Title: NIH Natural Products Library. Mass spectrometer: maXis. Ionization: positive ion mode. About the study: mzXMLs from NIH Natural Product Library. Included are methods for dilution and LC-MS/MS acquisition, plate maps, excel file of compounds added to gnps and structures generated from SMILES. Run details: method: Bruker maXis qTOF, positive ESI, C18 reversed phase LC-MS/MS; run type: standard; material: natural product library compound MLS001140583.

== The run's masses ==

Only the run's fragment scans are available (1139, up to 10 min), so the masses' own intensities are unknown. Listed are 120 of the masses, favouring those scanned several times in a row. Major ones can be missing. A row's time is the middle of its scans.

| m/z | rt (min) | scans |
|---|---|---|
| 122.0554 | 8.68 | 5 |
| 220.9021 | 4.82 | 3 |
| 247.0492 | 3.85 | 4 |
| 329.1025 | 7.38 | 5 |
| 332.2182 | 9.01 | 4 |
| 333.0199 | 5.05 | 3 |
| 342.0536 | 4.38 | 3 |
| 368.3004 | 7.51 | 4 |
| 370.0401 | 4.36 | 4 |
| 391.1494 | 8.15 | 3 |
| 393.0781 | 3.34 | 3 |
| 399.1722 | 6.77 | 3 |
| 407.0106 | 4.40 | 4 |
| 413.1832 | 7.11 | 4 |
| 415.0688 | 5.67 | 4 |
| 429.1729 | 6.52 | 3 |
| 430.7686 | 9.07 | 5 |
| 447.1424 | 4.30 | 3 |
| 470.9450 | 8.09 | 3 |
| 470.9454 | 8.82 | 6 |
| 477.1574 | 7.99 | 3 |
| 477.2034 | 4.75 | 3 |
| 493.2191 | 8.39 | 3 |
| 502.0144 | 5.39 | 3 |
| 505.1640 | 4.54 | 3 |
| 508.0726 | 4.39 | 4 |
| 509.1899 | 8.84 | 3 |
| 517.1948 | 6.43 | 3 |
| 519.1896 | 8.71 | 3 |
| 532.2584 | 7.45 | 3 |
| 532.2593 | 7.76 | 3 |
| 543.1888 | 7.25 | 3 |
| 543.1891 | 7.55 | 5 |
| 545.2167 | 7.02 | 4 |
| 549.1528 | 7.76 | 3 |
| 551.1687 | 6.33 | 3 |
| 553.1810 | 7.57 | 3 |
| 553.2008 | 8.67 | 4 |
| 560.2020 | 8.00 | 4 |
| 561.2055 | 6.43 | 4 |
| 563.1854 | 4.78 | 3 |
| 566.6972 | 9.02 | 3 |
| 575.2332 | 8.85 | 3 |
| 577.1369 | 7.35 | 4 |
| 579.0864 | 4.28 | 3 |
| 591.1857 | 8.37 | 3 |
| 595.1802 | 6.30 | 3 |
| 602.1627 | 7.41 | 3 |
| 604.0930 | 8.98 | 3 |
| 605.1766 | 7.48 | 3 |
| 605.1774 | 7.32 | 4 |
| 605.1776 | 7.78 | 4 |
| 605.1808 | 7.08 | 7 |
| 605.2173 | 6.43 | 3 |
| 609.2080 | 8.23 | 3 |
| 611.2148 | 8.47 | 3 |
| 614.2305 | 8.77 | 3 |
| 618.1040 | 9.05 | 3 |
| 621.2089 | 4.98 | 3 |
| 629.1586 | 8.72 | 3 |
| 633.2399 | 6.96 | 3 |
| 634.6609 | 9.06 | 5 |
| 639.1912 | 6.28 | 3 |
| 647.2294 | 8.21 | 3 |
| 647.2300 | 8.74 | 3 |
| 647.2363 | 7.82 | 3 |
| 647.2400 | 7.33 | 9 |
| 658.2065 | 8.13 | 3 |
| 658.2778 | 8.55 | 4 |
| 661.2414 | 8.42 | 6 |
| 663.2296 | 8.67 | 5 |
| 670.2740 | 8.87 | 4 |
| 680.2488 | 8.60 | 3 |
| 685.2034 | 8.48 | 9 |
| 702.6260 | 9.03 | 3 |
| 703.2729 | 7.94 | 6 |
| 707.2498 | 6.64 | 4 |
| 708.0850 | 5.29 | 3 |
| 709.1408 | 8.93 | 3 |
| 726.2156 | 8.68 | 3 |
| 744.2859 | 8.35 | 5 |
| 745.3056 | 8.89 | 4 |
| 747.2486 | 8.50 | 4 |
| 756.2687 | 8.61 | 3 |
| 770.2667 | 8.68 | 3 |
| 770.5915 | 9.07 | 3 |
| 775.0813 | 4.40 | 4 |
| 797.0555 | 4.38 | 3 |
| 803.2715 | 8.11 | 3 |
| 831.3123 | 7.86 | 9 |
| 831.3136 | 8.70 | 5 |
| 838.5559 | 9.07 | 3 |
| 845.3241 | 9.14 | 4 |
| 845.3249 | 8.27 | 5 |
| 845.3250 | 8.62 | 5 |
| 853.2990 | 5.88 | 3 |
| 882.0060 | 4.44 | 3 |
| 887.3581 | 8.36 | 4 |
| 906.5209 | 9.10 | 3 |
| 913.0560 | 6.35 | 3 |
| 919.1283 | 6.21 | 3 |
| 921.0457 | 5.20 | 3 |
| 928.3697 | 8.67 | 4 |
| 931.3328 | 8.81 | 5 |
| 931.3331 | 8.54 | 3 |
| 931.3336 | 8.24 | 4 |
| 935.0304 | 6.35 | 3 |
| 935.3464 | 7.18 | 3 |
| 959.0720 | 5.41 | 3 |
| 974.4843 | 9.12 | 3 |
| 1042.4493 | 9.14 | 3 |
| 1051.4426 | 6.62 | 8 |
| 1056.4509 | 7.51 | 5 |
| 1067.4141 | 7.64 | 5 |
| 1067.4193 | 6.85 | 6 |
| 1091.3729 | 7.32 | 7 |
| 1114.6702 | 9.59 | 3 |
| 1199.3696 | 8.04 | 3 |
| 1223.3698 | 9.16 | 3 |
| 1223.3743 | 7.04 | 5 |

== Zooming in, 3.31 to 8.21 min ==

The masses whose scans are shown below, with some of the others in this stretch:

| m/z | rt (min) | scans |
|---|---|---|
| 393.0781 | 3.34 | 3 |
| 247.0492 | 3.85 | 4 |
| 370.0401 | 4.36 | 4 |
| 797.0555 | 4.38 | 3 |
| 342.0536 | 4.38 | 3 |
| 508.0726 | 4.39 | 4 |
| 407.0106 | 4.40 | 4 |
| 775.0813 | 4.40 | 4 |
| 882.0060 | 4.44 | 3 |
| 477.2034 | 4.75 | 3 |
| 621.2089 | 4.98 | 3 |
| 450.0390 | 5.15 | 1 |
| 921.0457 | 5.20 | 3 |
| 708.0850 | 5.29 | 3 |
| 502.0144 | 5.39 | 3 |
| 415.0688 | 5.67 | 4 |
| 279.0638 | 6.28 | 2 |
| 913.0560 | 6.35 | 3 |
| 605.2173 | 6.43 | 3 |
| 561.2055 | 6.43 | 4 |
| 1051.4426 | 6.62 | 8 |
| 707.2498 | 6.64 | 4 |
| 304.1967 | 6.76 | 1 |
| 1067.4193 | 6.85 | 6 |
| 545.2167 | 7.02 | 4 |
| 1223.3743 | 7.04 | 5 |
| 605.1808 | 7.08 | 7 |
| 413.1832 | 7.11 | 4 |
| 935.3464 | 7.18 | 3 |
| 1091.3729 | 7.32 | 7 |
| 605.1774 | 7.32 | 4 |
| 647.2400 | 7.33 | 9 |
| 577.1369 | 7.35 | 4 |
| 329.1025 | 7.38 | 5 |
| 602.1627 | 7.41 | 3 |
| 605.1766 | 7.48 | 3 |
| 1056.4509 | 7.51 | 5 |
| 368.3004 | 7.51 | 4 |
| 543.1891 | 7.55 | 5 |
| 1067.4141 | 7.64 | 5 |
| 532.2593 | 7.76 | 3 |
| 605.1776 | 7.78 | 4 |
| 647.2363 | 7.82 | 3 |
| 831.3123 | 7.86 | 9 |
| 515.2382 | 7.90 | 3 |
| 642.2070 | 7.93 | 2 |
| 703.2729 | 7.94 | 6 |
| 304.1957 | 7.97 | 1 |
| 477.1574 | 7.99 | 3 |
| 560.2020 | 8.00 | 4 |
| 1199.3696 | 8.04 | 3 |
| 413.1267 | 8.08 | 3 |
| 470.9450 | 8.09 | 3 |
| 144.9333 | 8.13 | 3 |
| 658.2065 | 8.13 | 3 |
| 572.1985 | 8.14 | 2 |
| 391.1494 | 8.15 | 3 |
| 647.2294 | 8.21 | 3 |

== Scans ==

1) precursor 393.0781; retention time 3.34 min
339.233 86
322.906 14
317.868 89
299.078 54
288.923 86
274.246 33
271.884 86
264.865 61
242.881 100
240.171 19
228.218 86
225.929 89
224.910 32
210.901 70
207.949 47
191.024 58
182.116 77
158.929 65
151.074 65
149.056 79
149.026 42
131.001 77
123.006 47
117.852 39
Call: Tentative composition C20H14ClN4O3+. A better scan would help confirm this. Some main peaks are unassigned, so the spectrum may be mixed.

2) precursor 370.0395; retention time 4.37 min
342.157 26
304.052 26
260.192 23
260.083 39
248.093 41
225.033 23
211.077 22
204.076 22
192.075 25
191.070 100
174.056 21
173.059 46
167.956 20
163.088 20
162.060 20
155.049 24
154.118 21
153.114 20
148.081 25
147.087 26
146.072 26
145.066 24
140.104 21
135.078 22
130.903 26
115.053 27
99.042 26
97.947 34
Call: Ranked ion formulas (unconfirmed): C18H13ClN3O2S+ 0.16. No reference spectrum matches.

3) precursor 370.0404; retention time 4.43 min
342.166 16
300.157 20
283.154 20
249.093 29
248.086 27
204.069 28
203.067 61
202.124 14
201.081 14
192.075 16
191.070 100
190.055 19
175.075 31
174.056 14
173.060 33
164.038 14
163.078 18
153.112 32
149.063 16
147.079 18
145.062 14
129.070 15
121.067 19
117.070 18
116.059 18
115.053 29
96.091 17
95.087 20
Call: Fragments with one fitting formula: 95.087 C7H11+. Ranked ion formulas (unconfirmed): C18H13ClN3O2S+ 0.14. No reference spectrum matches.

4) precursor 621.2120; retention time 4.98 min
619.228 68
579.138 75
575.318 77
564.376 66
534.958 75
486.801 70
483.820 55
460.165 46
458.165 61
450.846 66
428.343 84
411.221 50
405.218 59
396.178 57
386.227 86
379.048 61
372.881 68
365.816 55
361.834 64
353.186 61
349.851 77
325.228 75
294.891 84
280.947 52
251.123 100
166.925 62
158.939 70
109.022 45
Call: No formula scored well. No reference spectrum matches.

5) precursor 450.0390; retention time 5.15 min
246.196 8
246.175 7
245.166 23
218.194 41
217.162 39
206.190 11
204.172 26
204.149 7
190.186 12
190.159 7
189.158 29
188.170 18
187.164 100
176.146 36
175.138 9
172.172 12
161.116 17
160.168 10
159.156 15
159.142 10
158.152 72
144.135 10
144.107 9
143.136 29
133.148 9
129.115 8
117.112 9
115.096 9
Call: Fragments with one fitting formula: 160.168 C9H22NO+. No formula scored well. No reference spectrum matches.

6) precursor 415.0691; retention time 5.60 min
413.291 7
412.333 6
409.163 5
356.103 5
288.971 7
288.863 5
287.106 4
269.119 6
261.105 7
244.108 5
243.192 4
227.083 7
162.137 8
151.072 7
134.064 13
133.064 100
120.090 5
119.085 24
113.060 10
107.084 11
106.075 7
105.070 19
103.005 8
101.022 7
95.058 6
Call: Tentative composition C23H21Cl2OS+. A better scan would help confirm this. (p = 0.69).
Peaks: 261.105 C16H18ClO+ | 133.064 C9H9O+ | 119.085 C9H11+ | 105.070 C8H9+
Ranked candidates for C23H20Cl2OS [M+H]+: Cc1ccc(C(=O)CC(Sc2ccc(Cl)cc2)c2ccc(Cl)cc2)cc1C (34%) | other (66%)

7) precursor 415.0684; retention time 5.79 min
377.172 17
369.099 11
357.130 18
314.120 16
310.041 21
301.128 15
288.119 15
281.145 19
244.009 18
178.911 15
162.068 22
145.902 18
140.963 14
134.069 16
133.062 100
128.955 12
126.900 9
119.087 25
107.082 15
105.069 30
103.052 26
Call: Tentative composition C23H21Cl2OS+. A better scan would help confirm this. Some main peaks are unassigned, so the spectrum may be mixed.

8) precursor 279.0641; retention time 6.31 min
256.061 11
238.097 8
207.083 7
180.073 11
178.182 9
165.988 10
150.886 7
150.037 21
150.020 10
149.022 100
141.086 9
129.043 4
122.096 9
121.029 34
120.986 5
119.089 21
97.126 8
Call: Ranked ion formulas (unconfirmed): C9H15N2O6S+ 0.13. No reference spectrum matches.

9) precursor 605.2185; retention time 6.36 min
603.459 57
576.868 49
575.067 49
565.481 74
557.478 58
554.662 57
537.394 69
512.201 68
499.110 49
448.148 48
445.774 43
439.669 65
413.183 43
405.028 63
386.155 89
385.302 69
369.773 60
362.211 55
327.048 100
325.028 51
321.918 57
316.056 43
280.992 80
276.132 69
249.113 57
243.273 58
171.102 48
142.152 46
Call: Tentatively Lyoniresinol 9'-glucoside, COc1cc(C2c3c(cc(OC)c(O)c3OC)CC(CO)C2COC2OC(CO)C(O)C(O)C2O)cc(OC)c1O or a related isomer (C28H38O13, [M+Na]+).

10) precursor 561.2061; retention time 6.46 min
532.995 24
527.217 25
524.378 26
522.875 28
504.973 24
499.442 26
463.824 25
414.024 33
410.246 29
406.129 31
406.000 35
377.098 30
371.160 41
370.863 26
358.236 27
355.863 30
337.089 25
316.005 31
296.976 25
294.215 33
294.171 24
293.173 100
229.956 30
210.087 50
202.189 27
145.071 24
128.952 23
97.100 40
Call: Mass differences fit H2S to 527.217. Fragments with one fitting formula: 97.100 C7H13+. Ranked ion formulas (unconfirmed): C23H37N4O8S2+ 0.09. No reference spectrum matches.

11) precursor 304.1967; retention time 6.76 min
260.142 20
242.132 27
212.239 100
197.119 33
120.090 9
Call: Ranked ion formulas (unconfirmed): C15H30NO3S+ 0.19. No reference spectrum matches.

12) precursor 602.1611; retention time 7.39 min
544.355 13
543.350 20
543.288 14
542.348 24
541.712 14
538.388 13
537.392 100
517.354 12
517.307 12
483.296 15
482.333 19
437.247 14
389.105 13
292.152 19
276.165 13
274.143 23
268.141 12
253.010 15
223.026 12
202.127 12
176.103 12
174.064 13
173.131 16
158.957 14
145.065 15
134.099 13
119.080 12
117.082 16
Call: Fragments with one fitting formula: 119.080 C4H11N2O2+. No formula scored well. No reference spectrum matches.

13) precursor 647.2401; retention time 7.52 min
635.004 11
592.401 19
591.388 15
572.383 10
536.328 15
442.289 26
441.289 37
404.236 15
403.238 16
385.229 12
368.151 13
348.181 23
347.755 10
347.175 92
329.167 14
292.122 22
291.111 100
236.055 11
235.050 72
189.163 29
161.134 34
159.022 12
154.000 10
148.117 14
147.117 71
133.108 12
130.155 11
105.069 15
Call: No formula scored well. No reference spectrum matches.

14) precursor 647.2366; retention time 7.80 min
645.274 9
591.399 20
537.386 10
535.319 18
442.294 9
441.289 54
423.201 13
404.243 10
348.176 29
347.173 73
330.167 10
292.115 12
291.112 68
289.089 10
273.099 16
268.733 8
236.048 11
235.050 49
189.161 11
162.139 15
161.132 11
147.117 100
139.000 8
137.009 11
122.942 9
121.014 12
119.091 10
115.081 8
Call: No formula scored well. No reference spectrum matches.

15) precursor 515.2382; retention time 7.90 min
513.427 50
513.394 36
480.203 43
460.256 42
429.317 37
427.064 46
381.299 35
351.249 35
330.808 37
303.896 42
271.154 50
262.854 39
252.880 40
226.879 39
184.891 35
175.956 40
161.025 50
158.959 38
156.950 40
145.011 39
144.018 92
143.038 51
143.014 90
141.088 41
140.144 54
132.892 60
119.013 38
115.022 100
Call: Mass differences fit H2O + NH3 to 480.203. Fragments with one fitting formula: 140.144 C9H18N+. No formula scored well. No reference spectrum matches.

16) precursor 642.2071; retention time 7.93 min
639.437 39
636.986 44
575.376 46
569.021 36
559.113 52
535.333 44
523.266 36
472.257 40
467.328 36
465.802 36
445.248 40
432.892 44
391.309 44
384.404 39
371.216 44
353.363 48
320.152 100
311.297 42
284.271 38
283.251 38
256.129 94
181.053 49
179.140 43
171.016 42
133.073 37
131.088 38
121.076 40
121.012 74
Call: Tentative composition C28H36NO16+. A better scan would help confirm this.

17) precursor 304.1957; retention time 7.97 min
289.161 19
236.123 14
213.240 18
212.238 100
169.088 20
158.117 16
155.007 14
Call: Ranked ion formulas (unconfirmed): C15H30NO3S+ 0.22. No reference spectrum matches.

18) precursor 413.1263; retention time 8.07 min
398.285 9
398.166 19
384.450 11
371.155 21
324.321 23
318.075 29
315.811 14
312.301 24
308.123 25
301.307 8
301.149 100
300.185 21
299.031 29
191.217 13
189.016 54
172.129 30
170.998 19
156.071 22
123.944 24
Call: Ranked ion formulas (unconfirmed): C20H21N4O4S+ 0.12. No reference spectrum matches.

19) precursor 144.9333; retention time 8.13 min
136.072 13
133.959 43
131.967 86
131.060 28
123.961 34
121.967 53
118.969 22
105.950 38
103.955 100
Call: Likely inorganic or metal-containing ion. (p = 0.80)

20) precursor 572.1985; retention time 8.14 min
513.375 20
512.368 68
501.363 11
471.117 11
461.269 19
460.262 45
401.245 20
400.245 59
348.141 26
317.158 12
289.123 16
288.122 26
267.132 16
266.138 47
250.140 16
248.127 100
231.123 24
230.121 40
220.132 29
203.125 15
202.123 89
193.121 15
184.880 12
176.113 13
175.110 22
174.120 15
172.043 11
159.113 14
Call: Tentative composition C25H34NO14+. A better scan would help confirm this. (p = 0.67).
Peaks: 471.117 C20H23O13+ | 289.123 C20H17O2+ | 266.138 C14H20NO4+ | 248.127 C14H18NO3+ | 231.123 C11H19O5+ | 230.121 C14H16NO2+ | 220.132 C13H18NO2+ | 202.123 C13H16NO+ | 193.121 C12H17O2+ | 175.110 C12H15O+

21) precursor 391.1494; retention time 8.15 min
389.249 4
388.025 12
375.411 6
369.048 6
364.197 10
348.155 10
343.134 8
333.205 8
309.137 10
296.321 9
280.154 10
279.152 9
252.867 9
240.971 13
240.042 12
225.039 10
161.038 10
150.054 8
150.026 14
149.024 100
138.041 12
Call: Ranked ion formulas (unconfirmed): C19H23N2O7+ 0.35. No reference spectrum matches.

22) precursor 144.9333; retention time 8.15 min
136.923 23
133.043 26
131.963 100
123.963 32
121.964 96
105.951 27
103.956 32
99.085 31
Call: Likely inorganic or metal-containing ion. (p = 0.80)

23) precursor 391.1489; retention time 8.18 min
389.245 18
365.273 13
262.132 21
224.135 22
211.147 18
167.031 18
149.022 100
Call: Ranked ion formulas (unconfirmed): C19H23N2O7+ 0.24. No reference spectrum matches.

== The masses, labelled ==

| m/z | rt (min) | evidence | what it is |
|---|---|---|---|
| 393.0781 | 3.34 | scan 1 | tentatively C20H14ClN4O3+ (the spectrum may be mixed) |
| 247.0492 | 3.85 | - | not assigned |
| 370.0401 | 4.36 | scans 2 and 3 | not assigned |
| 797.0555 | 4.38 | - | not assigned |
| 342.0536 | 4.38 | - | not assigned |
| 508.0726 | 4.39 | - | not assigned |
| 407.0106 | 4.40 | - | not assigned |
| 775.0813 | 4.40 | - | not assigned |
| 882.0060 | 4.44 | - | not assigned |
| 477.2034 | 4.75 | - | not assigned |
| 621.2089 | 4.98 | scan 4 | not assigned |
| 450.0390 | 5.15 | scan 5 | not assigned |
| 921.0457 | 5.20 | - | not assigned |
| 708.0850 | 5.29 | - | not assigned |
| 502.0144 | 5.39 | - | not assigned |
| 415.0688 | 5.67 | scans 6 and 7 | tentatively C23H21Cl2OS+ |
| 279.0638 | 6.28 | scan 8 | not assigned |
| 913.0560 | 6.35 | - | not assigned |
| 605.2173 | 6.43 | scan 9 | tentatively Lyoniresinol 9'-glucoside or an isomer, C28H38O13 [M+Na]+ |
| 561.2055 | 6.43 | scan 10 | not assigned |
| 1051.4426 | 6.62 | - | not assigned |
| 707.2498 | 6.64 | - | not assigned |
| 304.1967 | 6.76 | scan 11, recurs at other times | not assigned (perhaps background, or a peak's tail) |
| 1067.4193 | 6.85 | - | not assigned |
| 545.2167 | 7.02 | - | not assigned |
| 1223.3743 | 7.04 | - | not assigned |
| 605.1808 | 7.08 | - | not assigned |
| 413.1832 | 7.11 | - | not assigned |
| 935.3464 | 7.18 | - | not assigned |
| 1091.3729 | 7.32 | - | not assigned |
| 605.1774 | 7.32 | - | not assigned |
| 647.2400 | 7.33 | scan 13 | not assigned |
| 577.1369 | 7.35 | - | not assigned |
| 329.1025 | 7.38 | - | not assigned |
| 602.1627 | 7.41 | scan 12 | not assigned |
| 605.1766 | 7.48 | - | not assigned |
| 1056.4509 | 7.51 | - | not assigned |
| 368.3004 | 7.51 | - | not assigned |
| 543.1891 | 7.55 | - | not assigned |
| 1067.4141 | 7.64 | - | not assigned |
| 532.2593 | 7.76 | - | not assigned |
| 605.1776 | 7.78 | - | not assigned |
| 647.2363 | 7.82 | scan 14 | not assigned |
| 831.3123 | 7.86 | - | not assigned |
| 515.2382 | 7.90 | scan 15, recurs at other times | not assigned (perhaps background, or a peak's tail) |
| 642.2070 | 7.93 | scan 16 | tentatively C28H36NO16+ |
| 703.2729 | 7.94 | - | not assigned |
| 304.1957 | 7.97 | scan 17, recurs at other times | not assigned (perhaps background, or a peak's tail) |
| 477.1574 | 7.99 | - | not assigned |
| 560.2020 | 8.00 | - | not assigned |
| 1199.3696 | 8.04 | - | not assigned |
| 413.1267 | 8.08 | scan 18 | not assigned |
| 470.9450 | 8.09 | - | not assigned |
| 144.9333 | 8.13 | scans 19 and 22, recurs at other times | probably an inorganic or metal-containing ion (perhaps background, or a peak's tail) |
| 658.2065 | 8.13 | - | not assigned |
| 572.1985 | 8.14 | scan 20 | tentatively C25H34NO14+ |
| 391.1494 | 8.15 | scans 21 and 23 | not assigned |
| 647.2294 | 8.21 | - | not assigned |